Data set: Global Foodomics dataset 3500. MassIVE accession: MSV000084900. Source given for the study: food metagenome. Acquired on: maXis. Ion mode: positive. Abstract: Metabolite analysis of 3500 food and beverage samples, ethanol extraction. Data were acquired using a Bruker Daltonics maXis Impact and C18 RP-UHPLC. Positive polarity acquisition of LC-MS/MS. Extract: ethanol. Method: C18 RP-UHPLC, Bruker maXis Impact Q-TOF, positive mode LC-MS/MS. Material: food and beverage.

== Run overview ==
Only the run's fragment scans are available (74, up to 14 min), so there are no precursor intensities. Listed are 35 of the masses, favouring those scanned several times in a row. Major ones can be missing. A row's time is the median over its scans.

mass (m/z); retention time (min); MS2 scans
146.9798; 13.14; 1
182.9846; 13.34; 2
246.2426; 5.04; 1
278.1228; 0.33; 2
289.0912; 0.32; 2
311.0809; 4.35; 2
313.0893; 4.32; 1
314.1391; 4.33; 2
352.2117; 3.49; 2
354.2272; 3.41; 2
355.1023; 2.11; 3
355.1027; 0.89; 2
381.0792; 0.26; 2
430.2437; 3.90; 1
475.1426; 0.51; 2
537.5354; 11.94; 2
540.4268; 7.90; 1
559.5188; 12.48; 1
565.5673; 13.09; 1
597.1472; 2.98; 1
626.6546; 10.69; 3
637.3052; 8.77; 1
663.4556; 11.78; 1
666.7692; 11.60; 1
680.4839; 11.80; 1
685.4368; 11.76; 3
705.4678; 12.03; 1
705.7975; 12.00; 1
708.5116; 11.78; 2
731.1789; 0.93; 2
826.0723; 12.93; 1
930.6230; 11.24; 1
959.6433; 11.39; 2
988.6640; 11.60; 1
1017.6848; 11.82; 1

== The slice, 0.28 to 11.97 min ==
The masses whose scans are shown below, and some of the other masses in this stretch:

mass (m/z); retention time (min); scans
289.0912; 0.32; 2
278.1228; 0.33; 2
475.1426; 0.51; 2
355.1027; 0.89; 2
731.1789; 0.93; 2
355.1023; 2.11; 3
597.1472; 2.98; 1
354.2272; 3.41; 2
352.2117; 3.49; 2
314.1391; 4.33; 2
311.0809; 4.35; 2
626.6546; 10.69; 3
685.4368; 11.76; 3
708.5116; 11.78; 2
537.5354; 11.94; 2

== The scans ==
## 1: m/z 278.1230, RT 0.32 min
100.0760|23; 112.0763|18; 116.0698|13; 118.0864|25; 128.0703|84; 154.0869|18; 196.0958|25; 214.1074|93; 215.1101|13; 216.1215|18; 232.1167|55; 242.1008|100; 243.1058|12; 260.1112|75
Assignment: C11H20NO7+; most likely C11H19NO7 as [M+H]+. No structure assigned. Estimated probability 0.98.
Ranked candidates for C11H19NO7 [M+H]+: 0.25 O=C(CN1CCCC1C(=O)O)C(O)C(O)C(O)CO | 0.12 O=C(O)C1CCCN1CC1(O)OCC(O)C(O)C1O | 0.07 N-(1-Deoxy-1-fructosyl)proline, O=C(O)C1CCCN1CC1(O)OC(CO)C(O)C1O | 0.05 O=C(O)C1CCCN1C1C(O)OC(CO)C(O)C1O | 0.51 not listed
Fragment ions: 260.1112 C11H18NO6+ | 242.1008 C11H16NO5+ | 232.1167 C10H18NO5+ | 214.1074 C10H16NO4+ | 196.0958 C10H14NO3+ | 154.0869 C8H12NO2+ | 128.0703 C6H10NO2+ | 118.0864 C5H12NO2+ | 116.0698 C5H10NO2+ | 112.0763 C6H10NO+ | 100.0760 C5H10NO+

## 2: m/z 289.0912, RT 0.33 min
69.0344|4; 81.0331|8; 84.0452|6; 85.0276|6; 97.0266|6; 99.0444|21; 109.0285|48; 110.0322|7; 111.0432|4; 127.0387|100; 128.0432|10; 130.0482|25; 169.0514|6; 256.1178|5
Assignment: Ion formula C12H17O8+; adduct and structure open. Estimated probability 1.00.
Fragment ions: 127.0387 C6H7O3+ | 109.0285 C6H5O2+ | 99.0444 C5H7O2+ | 85.0276 C4H5O2+ | 81.0331 C5H5O+

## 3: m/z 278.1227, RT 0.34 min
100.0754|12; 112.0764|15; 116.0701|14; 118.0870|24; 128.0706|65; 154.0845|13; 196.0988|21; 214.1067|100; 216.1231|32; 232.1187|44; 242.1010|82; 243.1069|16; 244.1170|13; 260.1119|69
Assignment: C11H20NO7+; most likely C11H19NO7 as [M+H]+. No structure assigned. Estimated probability 0.97. Likely class: Carboxylic acids and derivatives.
Ranked candidates for C11H19NO7 [M+H]+: 0.25 O=C(CN1CCCC1C(=O)O)C(O)C(O)C(O)CO | 0.12 O=C(O)C1CCCN1CC1(O)OCC(O)C(O)C1O | 0.07 N-(1-Deoxy-1-fructosyl)proline, O=C(O)C1CCCN1CC1(O)OC(CO)C(O)C1O | 0.05 O=C(O)C1CCCN1C1C(O)OC(CO)C(O)C1O | 0.51 not listed
Fragment ions: 260.1119 C11H18NO6+ | 242.1010 C11H16NO5+ | 232.1187 C10H18NO5+ | 216.1231 C10H18NO4+ | 214.1067 C10H16NO4+ | 128.0706 C6H10NO2+ | 118.0870 C5H12NO2+ | 116.0701 C5H10NO2+ | 112.0764 C6H10NO+ | 100.0754 C5H10NO+

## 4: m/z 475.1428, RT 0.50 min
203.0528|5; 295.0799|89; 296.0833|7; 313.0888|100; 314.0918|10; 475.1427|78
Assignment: C18H28NaO13+; most likely C18H28O13 as [M+Na]+. No structure assigned. Estimated probability 0.96.
Fragment ions: 475.1427 precursor | 313.0888 C12H18NaO8+ | 295.0799 C12H16NaO7+ | 203.0528 C6H12NaO6+

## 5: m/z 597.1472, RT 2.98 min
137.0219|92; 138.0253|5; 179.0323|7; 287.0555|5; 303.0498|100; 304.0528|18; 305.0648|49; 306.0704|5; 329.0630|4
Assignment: Ion formula C26H29O16+; adduct and structure open. Estimated probability 0.94.
Ranked candidates for C26H29O16 [M]+: 0.16 Delphinidin-3-O-sambubioside, OCC1OC(Oc2cc3c(O)cc(O)cc3[o+]c2-c2cc(O)c(O)c(O)c2)C(OC2OCC(O)C(O)C2O)C(O)C1O | 0.84 not listed
Fragment ions: 305.0648 C15H13O7+ | 303.0498 C15H11O7+ | 287.0555 C15H11O6+

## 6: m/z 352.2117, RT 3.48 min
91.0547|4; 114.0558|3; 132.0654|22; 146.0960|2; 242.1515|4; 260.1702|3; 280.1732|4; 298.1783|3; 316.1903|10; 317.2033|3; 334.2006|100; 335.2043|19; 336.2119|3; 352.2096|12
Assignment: C19H30NO5+; most likely C19H29NO5 as [M+H]+. No structure assigned. Estimated probability 0.94.
Fragment ions: 352.2096 precursor | 334.2006 C19H28NO4+ | 316.1903 C19H26NO3+ | 132.0654 C5H10NO3+ | 91.0547 C7H7+

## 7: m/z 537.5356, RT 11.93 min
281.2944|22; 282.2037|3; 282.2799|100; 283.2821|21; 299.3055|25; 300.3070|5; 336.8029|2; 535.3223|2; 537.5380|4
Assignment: C34H69N2O2+; most likely C34H68N2O2 as [M+H]+. No structure assigned. Estimated probability 0.98.
Ranked candidates for C34H68N2O2 [M+H]+: 0.56 N-[2-(hexadecanoylamino)ethyl]hexadecanamide, CCCCCCCCCCCCCCCC(=O)NCCNC(=O)CCCCCCCCCCCCCCC | 0.44 not listed
Fragment ions: 537.5380 precursor | 299.3055 C18H39N2O+ | 282.2799 C18H36NO+ | 281.2944 C18H37N2+

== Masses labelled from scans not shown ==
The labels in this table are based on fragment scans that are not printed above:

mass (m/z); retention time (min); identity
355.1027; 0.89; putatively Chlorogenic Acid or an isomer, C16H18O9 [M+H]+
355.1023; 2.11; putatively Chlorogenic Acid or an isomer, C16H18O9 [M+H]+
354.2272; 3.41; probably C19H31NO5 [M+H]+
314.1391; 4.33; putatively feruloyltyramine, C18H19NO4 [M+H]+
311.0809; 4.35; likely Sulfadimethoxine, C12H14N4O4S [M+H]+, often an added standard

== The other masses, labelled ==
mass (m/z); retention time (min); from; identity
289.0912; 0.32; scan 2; C12H17O8+
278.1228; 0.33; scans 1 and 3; probably C11H19NO7 [M+H]+
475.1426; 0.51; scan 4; probably C18H28O13 [M+Na]+
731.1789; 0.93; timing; probably [2M+Na]+ of the molecule that gives 355.1027 (putatively Chlorogenic Acid or an isomer)
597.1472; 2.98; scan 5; C26H29O16+
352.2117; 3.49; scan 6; probably C19H29NO5 [M+H]+
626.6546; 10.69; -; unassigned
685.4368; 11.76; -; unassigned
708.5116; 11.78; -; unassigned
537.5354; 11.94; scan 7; probably C34H68N2O2 [M+H]+

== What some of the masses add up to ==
- At 0.89 min, 2 masses probably come from one molecule, putatively Chlorogenic Acid or an isomer (C16H18O9): 355.1027 [M+H]+ and 731.1789 [2M+Na]+.